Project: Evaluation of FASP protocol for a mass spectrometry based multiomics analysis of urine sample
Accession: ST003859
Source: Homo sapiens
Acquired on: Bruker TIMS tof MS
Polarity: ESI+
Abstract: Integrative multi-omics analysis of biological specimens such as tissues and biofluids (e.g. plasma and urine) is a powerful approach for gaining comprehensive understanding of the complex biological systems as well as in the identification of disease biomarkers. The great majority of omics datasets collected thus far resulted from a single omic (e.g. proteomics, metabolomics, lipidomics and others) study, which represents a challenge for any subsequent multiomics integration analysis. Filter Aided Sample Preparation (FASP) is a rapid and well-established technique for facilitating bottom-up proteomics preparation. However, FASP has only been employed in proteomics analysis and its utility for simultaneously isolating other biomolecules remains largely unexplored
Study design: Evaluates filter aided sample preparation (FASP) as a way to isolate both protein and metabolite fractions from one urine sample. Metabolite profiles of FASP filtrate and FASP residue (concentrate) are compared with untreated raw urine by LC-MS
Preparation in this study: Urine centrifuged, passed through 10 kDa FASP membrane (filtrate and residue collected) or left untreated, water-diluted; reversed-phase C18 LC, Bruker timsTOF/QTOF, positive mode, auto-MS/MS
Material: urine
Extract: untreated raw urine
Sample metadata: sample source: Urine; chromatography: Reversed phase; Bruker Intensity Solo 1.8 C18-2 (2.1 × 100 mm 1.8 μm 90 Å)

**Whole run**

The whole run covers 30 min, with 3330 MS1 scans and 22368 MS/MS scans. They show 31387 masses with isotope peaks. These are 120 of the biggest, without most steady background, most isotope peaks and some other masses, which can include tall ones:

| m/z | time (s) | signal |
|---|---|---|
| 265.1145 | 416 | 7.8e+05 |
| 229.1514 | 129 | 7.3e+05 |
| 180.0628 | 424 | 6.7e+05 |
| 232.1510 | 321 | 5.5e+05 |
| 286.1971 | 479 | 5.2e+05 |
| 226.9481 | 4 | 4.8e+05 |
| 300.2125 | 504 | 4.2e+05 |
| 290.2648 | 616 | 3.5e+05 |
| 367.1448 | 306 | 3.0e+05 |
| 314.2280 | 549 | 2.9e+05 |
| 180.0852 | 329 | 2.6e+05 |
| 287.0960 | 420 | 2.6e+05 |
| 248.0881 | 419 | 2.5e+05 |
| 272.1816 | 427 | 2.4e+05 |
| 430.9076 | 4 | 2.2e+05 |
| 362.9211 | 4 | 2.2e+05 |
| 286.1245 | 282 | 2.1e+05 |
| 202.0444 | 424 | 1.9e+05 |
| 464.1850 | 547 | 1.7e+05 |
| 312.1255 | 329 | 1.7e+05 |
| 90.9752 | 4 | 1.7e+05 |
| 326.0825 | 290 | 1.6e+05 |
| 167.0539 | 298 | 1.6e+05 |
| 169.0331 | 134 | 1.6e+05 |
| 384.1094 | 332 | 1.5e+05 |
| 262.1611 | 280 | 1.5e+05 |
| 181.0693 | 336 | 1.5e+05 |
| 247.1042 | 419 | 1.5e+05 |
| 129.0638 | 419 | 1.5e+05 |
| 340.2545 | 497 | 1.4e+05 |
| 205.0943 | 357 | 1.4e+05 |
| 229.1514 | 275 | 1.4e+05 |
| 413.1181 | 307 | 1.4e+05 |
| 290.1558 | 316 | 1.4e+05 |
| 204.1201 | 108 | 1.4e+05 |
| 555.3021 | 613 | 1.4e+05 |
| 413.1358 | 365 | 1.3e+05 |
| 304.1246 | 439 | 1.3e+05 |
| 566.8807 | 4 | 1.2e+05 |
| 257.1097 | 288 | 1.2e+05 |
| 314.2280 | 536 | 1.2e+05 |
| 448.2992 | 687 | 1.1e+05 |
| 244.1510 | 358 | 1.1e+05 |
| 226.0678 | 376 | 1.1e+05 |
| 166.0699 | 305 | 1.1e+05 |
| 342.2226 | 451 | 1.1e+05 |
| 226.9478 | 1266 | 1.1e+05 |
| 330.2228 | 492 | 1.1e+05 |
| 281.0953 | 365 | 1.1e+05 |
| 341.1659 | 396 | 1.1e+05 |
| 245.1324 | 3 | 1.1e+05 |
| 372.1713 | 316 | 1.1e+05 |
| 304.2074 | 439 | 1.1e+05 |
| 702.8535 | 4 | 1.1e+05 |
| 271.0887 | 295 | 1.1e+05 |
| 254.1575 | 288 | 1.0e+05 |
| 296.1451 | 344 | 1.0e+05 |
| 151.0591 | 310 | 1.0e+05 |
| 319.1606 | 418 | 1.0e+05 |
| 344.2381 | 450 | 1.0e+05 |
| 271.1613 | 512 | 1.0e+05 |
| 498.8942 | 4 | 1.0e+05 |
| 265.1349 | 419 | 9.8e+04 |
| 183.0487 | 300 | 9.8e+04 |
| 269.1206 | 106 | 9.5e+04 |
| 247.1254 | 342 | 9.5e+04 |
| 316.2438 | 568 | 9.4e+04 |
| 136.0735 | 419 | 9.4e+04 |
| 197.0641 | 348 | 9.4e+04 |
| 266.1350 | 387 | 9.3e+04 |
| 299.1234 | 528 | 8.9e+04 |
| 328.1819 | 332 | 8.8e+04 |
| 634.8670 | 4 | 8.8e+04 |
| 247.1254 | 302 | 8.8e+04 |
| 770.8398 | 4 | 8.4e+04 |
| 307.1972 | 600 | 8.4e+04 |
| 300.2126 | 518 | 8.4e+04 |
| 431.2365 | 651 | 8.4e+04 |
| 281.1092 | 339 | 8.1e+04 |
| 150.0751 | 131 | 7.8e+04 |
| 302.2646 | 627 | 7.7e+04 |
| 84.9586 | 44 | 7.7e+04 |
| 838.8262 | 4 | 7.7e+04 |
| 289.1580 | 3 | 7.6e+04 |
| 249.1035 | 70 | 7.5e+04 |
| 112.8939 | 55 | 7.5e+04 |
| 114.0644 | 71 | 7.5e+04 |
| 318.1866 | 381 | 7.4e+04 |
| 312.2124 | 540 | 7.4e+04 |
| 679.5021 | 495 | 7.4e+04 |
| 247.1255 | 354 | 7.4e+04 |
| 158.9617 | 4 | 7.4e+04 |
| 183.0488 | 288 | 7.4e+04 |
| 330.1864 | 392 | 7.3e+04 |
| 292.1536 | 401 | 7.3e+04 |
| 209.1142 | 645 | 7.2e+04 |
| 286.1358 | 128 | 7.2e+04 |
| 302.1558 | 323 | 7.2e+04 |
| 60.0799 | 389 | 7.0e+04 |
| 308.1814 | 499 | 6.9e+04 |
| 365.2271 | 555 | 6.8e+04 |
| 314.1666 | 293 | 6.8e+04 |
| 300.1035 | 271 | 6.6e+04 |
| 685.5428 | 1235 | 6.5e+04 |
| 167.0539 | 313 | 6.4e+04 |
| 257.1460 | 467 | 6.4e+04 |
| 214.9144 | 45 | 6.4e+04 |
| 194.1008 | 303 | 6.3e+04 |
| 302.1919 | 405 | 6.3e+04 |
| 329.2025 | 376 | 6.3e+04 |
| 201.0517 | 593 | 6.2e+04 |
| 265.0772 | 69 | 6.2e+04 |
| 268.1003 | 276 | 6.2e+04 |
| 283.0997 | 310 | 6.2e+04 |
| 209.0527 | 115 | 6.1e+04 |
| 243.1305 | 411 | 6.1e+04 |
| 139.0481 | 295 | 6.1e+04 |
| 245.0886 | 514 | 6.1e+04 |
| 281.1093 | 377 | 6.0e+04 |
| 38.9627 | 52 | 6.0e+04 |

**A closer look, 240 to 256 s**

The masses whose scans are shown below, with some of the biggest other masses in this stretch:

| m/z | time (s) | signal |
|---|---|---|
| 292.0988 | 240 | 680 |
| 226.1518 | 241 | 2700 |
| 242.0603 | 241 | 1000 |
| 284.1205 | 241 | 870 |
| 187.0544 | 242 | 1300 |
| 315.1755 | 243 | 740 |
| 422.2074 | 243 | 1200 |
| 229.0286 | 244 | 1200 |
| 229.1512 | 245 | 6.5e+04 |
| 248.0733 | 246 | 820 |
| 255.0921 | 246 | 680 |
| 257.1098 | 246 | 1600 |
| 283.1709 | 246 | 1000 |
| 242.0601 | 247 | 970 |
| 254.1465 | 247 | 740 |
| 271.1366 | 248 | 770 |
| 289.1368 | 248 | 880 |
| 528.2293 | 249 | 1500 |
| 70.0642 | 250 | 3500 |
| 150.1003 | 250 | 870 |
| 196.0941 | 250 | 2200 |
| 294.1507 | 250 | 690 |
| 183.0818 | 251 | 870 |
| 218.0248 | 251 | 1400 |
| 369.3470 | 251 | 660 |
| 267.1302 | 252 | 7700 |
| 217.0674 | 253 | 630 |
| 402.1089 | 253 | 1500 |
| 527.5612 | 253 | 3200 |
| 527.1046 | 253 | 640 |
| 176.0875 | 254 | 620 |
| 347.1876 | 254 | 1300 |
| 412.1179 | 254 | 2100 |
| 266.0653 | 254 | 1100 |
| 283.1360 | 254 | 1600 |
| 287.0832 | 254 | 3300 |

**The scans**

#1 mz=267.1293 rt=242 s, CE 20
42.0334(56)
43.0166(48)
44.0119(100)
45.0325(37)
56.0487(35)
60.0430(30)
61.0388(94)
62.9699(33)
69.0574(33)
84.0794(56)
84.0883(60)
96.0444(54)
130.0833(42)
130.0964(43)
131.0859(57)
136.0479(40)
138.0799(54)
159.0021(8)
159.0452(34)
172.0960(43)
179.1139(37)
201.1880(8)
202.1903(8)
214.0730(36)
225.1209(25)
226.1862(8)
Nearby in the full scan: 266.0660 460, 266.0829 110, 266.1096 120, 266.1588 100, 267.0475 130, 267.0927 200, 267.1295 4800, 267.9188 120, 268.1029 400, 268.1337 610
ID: Neutral losses: C2H2O to 225.1209. By mass alone: 84.0794 C5H10N+, 60.0430 C2H6NO+, 56.0487 C3H6N+, 45.0325 C2H5O+, 43.0166 C2H3O+, 42.0334 C2H4N+.

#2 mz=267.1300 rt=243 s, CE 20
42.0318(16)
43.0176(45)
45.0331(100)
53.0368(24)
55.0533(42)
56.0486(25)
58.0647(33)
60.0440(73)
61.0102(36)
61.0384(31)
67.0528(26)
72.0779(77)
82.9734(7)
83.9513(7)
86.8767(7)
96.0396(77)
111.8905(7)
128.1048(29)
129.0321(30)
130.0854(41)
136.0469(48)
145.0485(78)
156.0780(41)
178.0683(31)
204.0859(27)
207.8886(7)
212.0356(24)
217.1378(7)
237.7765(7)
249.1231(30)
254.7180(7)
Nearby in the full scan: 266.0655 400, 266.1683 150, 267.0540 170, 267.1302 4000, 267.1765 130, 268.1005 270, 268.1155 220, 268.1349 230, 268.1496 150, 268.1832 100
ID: By mass alone: 60.0440 C2H6NO+, 58.0647 C3H8N+, 56.0486 C3H6N+, 55.0533 C4H7+, 45.0331 C2H5O+, 43.0176 C2H3O+, 42.0318 C2H4N+.

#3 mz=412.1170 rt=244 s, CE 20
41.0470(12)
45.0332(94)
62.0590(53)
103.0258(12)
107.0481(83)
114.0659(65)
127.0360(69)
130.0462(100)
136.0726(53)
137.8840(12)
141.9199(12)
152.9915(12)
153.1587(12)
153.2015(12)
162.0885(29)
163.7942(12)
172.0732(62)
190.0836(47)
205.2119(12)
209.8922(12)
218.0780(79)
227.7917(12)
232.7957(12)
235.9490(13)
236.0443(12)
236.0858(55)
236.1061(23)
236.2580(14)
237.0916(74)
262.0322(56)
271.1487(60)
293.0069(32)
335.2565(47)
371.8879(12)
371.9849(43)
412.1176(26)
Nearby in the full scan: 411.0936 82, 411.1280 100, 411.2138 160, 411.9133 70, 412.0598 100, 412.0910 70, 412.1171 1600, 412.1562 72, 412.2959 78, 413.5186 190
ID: Neutral losses: C6H8O6 to 236.0858. By mass alone: 62.0590 C2H8NO+, 45.0332 C2H5O+.

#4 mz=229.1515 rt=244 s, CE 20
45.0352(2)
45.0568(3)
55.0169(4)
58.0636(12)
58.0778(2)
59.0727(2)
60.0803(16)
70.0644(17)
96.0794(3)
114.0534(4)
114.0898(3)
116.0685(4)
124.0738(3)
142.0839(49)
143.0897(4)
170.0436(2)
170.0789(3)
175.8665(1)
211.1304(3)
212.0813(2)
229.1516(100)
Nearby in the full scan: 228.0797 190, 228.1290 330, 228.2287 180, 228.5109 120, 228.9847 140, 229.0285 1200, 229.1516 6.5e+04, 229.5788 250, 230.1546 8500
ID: Tentatively Tmap, CC(C(=O)N1CCCC1C(=O)[O-])[N+](C)(C)C (C11H21N2O3, [M]+). (p = 0.69).
Chance of each structure for C11H20N2O3 [M]+:
- Tmap, CC(C(=O)N1CCCC1C(=O)[O-])[N+](C)(C)C (69%)
- something else (31%)
Peaks:
- 55.0169 C3H3O+
- 58.0636 C3H8N+
- 60.0803 C3H10N+
- 70.0644 C4H8N+
- 96.0794 C6H10N+
- 114.0534 C5H8NO2+
- 114.0898 C6H12NO+
- 116.0685 C5H10NO2+
- 124.0738 C7H10NO+
- 142.0839 C7H12NO2+ (loss of C4H9NO)
- 170.0789 C8H12NO3+ (loss of C3H9N)
- 229.1516 C11H21N2O3+ (precursor)

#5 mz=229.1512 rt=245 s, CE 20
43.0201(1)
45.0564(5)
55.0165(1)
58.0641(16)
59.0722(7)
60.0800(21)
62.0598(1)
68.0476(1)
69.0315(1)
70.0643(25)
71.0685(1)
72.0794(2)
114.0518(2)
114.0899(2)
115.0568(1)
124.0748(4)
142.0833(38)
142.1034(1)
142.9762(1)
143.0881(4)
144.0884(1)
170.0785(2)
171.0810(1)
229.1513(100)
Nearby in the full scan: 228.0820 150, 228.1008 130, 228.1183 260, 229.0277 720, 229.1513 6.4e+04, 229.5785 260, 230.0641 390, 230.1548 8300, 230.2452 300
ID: The ion is C11H21N2O3+. (p = 0.99).
Peaks:
- 58.0641 C3H8N+
- 60.0800 C3H10N+
- 70.0643 C4H8N+
- 72.0794 C4H10N+
- 114.0899 C6H12NO+
- 124.0748 C7H10NO+
- 170.0785 C8H12NO3+ (loss of C3H9N)
- 229.1513 C11H21N2O3+ (precursor)

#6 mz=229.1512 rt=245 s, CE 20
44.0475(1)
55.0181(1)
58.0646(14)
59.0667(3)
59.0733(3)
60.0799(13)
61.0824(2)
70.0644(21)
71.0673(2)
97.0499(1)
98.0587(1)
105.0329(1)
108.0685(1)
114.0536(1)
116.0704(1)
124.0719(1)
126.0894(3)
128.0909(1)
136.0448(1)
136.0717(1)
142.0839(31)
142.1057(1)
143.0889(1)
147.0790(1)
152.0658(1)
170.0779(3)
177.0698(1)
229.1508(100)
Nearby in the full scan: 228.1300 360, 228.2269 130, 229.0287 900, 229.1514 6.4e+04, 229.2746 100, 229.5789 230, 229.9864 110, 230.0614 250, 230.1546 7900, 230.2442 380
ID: Tentatively Tmap, CC(C(=O)N1CCCC1C(=O)[O-])[N+](C)(C)C (C11H21N2O3, [M]+). (p = 0.68). Class: Carboxylic acids and derivatives.
Chance of each structure for C11H20N2O3 [M]+:
- Tmap, CC(C(=O)N1CCCC1C(=O)[O-])[N+](C)(C)C (68%)
- something else (32%)
Peaks:
- 58.0646 C3H8N+
- 60.0799 C3H10N+
- 70.0644 C4H8N+
- 105.0329 C7H5O+
- 126.0894 C7H12NO+
- 142.0839 C7H12NO2+ (loss of C4H9NO)
- 147.0790 C10H11O+
- 229.1508 C11H21N2O3+ (precursor)

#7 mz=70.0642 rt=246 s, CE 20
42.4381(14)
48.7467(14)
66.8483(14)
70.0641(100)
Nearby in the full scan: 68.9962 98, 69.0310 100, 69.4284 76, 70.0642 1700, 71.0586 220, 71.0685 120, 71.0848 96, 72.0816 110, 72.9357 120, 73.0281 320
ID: Best ion formula, uncertain: C4H8N+. A better scan would help confirm this.

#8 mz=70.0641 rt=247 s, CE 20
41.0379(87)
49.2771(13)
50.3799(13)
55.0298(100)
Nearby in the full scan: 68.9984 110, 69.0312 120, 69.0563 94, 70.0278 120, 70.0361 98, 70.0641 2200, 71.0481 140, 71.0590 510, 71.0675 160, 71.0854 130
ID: Best ion formula, uncertain: C4H8N+. A better scan would help confirm this. Some main peaks are unassigned, so the spectrum may be mixed.

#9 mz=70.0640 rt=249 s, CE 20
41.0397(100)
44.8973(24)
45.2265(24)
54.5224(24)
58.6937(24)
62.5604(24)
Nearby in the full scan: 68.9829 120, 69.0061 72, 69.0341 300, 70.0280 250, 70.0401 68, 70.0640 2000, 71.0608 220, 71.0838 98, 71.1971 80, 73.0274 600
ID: Best ion formula, uncertain: C4H8N+. Possibly formed in the source. Some main peaks are unassigned, so the spectrum may be mixed.

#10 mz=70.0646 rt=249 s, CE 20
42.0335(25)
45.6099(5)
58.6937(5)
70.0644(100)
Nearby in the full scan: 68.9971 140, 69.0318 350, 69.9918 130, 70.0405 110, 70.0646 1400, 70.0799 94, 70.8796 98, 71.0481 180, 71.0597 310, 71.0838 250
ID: Best ion formula, uncertain: C4H8N+. A better scan would help confirm this. (p = 0.87).
Chance of each structure for C4H7N [M+H]+:
- 2-methylcyclopropan-1-imine, CC1CC1=N (12%)
- 2-methylideneazetidine, C=C1CCN1 (4%)
- 1-Pyrroline, C1=NCCC1 (3%)
- Butyronitrile, CCCC#N (3%)
- something else (78%)
Peaks:
- 42.0335 C2H4N+ (loss of C2H4)
- 70.0644 C4H8N+ (precursor)

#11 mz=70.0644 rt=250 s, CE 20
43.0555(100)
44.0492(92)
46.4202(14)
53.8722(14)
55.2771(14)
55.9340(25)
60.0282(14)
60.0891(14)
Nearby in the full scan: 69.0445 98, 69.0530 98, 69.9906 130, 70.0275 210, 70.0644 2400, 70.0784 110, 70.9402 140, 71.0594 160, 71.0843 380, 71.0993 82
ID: Best ion formula, uncertain: C4H8N+. A better scan would help confirm this. (p = 0.87).
Peaks:
- 43.0555 C3H7+ (loss of HCN)
- 44.0492 C2H6N+ (loss of C2H2)

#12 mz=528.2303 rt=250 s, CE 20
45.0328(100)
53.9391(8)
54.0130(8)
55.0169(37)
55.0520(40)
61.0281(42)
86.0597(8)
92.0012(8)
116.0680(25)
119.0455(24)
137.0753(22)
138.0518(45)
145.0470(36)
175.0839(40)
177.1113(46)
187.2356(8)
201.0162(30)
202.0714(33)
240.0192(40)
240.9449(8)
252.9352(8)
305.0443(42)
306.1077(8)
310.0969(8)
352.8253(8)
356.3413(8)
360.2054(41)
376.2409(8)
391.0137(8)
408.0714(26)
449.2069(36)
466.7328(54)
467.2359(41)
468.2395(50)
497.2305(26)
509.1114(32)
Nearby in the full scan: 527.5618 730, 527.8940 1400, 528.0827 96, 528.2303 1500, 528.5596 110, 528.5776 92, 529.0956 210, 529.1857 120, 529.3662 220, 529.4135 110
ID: By mass alone: 86.0597 C4H8NO+, 61.0281 C2H5O2+, 55.0169 C3H3O+, 45.0328 C2H5O+. The spectrum may be mixed.

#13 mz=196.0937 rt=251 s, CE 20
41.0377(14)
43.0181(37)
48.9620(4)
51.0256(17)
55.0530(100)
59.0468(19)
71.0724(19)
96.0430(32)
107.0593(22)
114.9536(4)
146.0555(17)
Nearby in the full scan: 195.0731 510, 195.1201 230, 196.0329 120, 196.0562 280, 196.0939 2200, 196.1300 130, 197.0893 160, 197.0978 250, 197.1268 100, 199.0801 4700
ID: Best ion formula, uncertain: C10H14NO3+. (p = 0.77).
Peaks:
- 41.0377 C3H5+
- 43.0181 C2H3O+
- 55.0530 C4H7+
- 96.0430 C5H6NO+

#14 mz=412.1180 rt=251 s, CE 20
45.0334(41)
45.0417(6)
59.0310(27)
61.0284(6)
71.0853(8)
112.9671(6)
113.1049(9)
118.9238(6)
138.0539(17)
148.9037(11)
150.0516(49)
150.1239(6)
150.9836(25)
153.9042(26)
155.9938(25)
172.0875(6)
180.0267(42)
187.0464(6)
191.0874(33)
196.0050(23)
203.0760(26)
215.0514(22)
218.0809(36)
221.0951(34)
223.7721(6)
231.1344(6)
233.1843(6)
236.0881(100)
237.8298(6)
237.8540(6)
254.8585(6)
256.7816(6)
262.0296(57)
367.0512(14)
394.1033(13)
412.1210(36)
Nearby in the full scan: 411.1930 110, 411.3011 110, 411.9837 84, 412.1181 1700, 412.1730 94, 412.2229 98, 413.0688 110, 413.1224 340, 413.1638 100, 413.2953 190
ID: Neutral losses: C6H8O6 to 236.0881. By mass alone: 113.1049 C6H13N2+, 71.0853 C5H11+, 61.0284 C2H5O2+, 45.0334 C2H5O+. Formula candidates: C22H22NO5S+ 0.26.

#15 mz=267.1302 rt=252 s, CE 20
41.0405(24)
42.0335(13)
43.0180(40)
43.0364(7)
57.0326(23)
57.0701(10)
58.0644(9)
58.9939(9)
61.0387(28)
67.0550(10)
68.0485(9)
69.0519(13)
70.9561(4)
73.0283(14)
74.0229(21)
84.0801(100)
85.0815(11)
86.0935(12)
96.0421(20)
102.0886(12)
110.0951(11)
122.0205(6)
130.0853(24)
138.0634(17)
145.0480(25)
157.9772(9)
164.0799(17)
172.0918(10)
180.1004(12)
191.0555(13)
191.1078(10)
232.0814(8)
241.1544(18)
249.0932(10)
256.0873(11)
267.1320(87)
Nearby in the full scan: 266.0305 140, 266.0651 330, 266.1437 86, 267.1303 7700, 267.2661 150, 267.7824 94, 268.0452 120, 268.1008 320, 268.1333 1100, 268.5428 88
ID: By mass alone: 84.0801 C5H10N+, 74.0229 C2H4NO2+, 73.0283 C3H5O2+, 67.0550 C5H7+, 58.0644 C3H8N+, 57.0701 C4H9+, 57.0326 C3H5O+, 43.0180 C2H3O+, 42.0335 C2H4N+. Formula candidates: C13H19N2O4+ 0.10.

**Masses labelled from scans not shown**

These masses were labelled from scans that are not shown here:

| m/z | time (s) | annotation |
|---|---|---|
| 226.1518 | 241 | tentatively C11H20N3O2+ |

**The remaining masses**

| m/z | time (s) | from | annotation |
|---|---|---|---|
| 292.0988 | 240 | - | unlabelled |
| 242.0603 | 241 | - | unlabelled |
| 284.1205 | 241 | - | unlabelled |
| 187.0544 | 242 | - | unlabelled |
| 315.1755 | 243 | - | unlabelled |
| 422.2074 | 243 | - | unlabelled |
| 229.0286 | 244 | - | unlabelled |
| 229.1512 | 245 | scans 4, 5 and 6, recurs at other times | tentatively Tmap, C11H21N2O3 [M]+ (perhaps background, or a peak's tail) |
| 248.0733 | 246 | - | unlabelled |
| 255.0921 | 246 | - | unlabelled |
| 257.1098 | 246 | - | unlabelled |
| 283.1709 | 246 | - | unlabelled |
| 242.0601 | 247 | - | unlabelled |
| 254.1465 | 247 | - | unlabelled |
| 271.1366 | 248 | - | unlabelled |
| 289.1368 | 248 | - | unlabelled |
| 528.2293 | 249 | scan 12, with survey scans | probably an isotope peak of 527.5612 |
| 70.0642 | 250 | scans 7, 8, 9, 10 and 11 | tentatively C4H8N+ |
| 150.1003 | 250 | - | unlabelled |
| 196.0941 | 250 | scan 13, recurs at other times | tentatively C10H14NO3+ (perhaps background, or a peak's tail) |
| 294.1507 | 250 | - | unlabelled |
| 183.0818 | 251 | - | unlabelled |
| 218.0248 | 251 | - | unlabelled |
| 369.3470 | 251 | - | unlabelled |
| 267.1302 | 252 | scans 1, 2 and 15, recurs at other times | unlabelled (perhaps background, or a peak's tail) |
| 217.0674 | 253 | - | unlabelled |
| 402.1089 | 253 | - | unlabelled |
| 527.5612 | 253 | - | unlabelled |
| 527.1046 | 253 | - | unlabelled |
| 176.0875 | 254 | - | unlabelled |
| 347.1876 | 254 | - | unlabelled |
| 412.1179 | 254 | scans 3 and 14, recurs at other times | unlabelled (perhaps background, or a peak's tail) |
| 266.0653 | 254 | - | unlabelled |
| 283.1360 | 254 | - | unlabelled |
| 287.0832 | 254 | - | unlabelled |